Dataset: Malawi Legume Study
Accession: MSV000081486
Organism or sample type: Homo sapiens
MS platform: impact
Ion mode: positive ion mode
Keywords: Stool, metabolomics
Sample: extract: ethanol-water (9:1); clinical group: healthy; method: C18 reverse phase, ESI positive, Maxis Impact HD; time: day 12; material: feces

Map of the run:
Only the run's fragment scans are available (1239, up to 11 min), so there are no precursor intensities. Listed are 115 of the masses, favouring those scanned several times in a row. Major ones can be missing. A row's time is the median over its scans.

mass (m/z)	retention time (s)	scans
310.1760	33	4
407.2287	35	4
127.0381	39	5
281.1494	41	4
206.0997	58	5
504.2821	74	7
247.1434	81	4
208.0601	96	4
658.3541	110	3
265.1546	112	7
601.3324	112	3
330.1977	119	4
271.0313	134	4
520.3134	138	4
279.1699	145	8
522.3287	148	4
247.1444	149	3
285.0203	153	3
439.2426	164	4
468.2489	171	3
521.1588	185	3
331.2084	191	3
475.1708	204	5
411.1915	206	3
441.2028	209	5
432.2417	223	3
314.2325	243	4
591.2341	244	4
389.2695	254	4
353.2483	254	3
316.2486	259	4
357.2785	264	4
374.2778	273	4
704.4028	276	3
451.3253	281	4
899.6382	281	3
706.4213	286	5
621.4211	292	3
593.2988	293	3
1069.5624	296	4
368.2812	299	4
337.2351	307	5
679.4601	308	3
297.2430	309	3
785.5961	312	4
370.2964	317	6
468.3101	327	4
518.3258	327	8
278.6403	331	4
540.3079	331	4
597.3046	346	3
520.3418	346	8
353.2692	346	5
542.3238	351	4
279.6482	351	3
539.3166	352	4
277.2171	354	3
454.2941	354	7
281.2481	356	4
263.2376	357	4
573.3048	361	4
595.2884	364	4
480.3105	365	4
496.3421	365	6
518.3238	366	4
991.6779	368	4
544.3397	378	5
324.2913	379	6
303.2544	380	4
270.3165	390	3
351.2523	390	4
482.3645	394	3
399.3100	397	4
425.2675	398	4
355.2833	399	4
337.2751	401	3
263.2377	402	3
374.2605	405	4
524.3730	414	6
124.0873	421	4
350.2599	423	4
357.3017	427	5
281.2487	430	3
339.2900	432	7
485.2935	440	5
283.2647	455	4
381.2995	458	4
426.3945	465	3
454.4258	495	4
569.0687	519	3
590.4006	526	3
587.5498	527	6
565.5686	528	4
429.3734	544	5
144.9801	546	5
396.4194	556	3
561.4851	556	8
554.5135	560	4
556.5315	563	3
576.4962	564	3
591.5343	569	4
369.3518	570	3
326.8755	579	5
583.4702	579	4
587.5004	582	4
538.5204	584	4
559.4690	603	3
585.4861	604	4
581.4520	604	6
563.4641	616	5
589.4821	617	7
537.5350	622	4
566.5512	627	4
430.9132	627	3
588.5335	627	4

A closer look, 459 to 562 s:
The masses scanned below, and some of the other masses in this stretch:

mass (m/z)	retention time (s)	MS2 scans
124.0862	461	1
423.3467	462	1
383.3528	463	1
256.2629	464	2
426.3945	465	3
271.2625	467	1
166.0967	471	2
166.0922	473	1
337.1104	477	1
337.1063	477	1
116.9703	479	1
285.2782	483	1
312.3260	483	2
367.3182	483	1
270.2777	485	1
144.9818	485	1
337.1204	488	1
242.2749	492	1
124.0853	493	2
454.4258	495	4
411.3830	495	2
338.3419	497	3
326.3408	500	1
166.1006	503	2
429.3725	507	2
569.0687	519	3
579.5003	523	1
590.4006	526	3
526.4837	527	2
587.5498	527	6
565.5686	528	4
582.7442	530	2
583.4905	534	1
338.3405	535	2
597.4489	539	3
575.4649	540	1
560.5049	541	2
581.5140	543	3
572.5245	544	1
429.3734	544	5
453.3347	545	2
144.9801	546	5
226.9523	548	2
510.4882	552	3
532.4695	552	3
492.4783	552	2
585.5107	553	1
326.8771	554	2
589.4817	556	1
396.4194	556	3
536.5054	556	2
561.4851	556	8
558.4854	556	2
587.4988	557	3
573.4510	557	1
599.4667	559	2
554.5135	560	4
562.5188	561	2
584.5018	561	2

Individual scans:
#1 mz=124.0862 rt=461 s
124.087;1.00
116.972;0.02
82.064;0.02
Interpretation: Ion C6H10N3+, likely [M+H]+ of C6H9N3; structure open. A better scan would help confirm this.
Annotated peaks: 124.087: C6H10N3+ (precursor) | 82.064: C5H8N+ loss of CH2N2
Chance of each structure for C6H9N3 [M+H]+: 2-amino-4,6-dimethylpyrimidine, Cc1cc(C)nc(N)n1: 0.15 | something else: 0.85

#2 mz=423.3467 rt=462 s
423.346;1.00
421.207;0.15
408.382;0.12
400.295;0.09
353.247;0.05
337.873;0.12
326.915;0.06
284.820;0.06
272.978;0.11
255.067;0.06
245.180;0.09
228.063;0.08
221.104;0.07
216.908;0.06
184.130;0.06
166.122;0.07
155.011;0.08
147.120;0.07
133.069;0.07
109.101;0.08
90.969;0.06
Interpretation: Best ion formula, uncertain: C24H48NaO4+. This ion alone may not settle the call.

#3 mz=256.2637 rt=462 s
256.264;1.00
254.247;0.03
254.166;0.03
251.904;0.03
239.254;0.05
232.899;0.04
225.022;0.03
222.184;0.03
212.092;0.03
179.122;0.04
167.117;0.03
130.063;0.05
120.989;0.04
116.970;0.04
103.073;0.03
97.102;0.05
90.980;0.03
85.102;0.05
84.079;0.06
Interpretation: Ion C16H34NO+, likely [M+H]+ of C16H33NO; structure open.

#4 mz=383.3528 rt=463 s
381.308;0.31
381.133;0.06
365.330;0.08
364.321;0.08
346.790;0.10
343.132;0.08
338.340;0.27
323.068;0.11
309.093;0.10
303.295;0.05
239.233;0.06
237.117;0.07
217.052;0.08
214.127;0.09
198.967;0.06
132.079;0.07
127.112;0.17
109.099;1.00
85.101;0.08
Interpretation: Composition C24H47O3+; not identified further. A better scan would help confirm this. Much of the strong signal is not assigned to this ion.

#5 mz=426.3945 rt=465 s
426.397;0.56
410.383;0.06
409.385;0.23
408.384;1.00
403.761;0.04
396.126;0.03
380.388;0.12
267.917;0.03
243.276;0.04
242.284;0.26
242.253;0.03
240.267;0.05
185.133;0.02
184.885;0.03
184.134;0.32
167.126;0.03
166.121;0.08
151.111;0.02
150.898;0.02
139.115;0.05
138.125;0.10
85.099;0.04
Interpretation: Mass differences fit H2O to 408.384, CH2O2 to 380.388.

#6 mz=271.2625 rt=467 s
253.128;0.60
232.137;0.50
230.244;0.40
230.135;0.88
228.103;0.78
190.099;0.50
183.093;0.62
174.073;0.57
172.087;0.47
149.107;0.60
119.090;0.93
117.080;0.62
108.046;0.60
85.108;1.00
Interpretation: Best ion formula, uncertain: C17H35O2+. A better scan would help confirm this.

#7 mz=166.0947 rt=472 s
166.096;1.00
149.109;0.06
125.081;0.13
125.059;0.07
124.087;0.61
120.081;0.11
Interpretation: Best ion formula, uncertain: C6H13N3NaO+. A better scan would help confirm this.
Annotated peaks: 166.096: C6H13N3NaO+ (precursor) | 124.087: C6H10N3+

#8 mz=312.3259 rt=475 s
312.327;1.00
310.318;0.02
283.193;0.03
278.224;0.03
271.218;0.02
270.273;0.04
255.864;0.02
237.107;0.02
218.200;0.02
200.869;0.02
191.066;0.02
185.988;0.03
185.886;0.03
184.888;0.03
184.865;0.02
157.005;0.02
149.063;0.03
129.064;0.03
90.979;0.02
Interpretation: Best ion formula, uncertain: C20H42NO+. A better scan would help confirm this.

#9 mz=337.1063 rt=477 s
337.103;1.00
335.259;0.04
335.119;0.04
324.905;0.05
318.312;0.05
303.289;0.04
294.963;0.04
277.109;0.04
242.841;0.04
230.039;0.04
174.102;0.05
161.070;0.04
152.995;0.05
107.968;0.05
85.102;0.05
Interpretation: Best ion formula, uncertain: C18H18NaO5+. A better scan would help confirm this.

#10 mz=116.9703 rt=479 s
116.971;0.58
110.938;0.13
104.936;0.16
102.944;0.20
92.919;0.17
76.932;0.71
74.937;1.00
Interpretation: Reads as inorganic or metal-containing ion.

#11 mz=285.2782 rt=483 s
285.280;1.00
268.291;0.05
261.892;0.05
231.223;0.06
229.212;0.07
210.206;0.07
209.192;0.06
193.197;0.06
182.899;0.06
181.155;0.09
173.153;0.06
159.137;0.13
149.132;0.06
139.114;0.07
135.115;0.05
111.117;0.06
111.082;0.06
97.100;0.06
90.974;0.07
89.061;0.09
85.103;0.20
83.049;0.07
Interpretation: Best ion formula, uncertain: C18H37O2+.

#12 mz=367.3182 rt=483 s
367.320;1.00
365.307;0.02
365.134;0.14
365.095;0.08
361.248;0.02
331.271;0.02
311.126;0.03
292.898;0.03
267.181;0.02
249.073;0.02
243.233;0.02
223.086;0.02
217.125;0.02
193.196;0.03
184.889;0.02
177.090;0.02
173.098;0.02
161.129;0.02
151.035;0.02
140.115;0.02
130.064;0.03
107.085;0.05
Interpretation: Best ion formula, uncertain: C21H44NaO3+. A better scan would help confirm this.

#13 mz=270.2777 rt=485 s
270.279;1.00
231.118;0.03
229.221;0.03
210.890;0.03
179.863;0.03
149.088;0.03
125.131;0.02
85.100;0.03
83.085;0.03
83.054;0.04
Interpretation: Best ion formula, uncertain: C17H36NO+. A better scan would help confirm this.

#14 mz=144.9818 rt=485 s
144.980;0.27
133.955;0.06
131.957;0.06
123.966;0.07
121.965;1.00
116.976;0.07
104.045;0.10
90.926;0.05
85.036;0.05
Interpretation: Best ion formula, uncertain: C2H7ClO3P+. A better scan would help confirm this. Much of the strong signal is not assigned to this ion.

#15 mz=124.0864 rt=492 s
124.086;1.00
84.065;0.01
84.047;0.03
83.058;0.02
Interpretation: Composition C6H10N3+; not identified further. A better scan would help confirm this.

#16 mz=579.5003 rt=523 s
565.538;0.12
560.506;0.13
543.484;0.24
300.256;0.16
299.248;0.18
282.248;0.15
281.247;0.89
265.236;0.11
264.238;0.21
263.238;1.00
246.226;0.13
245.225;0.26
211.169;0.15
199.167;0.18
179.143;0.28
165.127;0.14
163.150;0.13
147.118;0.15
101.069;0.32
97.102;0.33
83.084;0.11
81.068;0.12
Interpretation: Composition C36H67O5+; not identified further.
Annotated peaks: 281.247: C18H33O2+ | 263.238: C18H31O+ | 245.225: C18H29+ | 211.169: C13H23O2+ | 199.167: C12H23O2+ | 179.143: C12H19O+ | 165.127: C11H17O+ | 97.102: C7H13+ | 83.084: C6H11+

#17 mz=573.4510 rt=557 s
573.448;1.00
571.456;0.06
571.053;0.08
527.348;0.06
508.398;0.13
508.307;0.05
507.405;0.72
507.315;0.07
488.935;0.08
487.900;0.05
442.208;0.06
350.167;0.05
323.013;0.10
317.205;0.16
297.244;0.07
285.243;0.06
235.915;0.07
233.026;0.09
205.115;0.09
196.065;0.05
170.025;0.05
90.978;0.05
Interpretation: Best ion formula, uncertain: C36H61O5+.

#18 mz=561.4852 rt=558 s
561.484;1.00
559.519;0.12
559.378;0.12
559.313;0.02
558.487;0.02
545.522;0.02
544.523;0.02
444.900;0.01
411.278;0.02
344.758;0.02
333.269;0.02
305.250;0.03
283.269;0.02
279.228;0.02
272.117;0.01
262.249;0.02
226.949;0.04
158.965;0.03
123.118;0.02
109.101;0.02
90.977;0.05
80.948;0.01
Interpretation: Composition C34H66NaO4+; not identified further. This ion alone may not settle the call.

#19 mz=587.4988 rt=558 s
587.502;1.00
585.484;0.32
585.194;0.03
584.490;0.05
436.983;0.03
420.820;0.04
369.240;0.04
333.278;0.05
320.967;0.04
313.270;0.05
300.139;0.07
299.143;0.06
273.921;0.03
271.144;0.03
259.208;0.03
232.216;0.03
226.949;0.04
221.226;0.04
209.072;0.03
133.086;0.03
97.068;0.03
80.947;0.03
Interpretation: Best ion formula, uncertain: C36H68NaO4+. A better scan would help confirm this.

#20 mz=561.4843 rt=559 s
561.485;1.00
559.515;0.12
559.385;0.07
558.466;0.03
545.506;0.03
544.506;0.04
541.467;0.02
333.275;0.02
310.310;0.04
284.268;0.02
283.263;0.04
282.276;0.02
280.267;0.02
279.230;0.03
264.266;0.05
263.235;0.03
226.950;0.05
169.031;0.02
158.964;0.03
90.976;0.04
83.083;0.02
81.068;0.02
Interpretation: Composition C34H66NaO4+; not identified further. This ion alone may not settle the call.

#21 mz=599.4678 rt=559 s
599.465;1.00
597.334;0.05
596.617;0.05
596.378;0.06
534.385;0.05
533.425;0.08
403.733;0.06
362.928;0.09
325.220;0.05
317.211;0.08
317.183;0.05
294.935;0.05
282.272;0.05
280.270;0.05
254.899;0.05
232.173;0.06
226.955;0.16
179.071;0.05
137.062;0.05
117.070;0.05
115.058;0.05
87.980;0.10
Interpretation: Best ion formula, uncertain: C36H64NaO5+. This ion alone may not settle the call.

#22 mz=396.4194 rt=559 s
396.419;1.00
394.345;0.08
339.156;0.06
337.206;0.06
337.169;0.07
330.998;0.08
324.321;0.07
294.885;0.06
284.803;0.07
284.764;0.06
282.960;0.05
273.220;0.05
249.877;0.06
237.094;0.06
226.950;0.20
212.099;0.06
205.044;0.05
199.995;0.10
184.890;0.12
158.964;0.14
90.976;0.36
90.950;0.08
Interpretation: Best ion formula, uncertain: C26H54NO+. A better scan would help confirm this.

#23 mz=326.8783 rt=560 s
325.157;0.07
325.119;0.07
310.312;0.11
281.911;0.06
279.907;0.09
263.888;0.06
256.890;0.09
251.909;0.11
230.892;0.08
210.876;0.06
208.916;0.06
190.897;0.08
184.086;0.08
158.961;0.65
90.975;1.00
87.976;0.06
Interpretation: Likely salt cluster ion: C2H4O4Cl2F3Na3K+. A better scan would help confirm this.

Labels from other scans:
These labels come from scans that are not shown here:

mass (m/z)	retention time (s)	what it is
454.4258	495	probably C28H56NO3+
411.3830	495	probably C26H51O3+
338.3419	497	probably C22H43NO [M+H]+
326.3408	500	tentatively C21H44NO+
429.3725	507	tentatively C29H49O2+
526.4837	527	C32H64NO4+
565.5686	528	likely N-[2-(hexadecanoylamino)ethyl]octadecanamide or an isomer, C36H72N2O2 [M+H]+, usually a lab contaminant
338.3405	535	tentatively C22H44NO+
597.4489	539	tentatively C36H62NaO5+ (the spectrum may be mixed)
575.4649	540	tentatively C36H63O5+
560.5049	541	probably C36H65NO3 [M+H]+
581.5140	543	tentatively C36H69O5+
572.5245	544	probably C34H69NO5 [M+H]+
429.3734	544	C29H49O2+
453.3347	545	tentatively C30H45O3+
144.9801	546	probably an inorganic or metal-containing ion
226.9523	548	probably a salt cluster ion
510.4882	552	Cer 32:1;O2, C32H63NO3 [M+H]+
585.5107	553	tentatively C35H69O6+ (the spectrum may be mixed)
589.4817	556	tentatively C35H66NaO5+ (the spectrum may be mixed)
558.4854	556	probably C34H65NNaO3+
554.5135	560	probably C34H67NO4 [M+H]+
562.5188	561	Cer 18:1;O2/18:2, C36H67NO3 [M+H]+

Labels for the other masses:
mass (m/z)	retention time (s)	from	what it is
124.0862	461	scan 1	probably C6H9N3 [M+H]+
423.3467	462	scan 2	tentatively C24H48NaO4+
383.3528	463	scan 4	probably C24H47O3+ (the spectrum may be mixed)
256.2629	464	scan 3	probably C16H33NO [M+H]+
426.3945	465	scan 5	unknown
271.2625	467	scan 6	tentatively C17H35O2+
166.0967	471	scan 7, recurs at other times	tentatively C6H13N3NaO+ (perhaps background, or a peak's tail)
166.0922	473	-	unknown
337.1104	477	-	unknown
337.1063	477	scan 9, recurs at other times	tentatively C18H18NaO5+ (perhaps background, or a peak's tail)
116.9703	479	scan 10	probably an inorganic or metal-containing ion
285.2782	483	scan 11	tentatively C18H37O2+
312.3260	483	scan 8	tentatively C20H42NO+
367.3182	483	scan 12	tentatively C21H44NaO3+
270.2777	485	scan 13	tentatively C17H36NO+
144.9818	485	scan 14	tentatively C2H7ClO3P+ (the spectrum may be mixed)
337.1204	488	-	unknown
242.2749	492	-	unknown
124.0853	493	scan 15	probably C6H10N3+
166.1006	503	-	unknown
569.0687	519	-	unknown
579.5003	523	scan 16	C36H67O5+
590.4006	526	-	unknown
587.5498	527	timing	probably [M+Na]+ of the molecule that gives 565.5686 (likely N-[2-(hexadecanoylamino)ethyl]octadecanamide or an isomer), usually a lab contaminant
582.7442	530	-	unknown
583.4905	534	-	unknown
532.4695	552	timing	probably [M+Na]+ of the molecule that gives 510.4882 (Cer 32:1;O2)
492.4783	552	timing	probably [M+H-H2O]+ of the molecule that gives 510.4882 (Cer 32:1;O2)
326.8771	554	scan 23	probably a salt cluster ion
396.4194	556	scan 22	tentatively C26H54NO+
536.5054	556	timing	probably [M+H-H2O]+ of the molecule that gives 554.5135 (C34H67NO4)
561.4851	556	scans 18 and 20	probably C34H66NaO4+
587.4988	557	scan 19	tentatively C36H68NaO4+
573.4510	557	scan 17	tentatively C36H61O5+
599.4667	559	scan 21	tentatively C36H64NaO5+
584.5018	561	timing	probably [M+Na]+ of the molecule that gives 562.5188 (Cer 18:1;O2/18:2)

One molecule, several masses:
- At 528 s, 2 masses probably come from one molecule, likely N-[2-(hexadecanoylamino)ethyl]octadecanamide or an isomer (C36H72N2O2), usually a lab contaminant: 565.5686 [M+H]+ and 587.5498 [M+Na]+.
- At 552 s, 3 masses probably come from one molecule, Cer 32:1;O2 (C32H63NO3): 510.4882 [M+H]+, 532.4695 [M+Na]+ and 492.4783 [M+H-H2O]+.
- At 560 s, 2 masses probably come from one molecule, C34H67NO4: 554.5135 [M+H]+ and 536.5054 [M+H-H2O]+.
- At 561 s, 2 masses probably come from one molecule, Cer 18:1;O2/18:2 (C36H67NO3): 562.5188 [M+H]+ and 584.5018 [M+Na]+.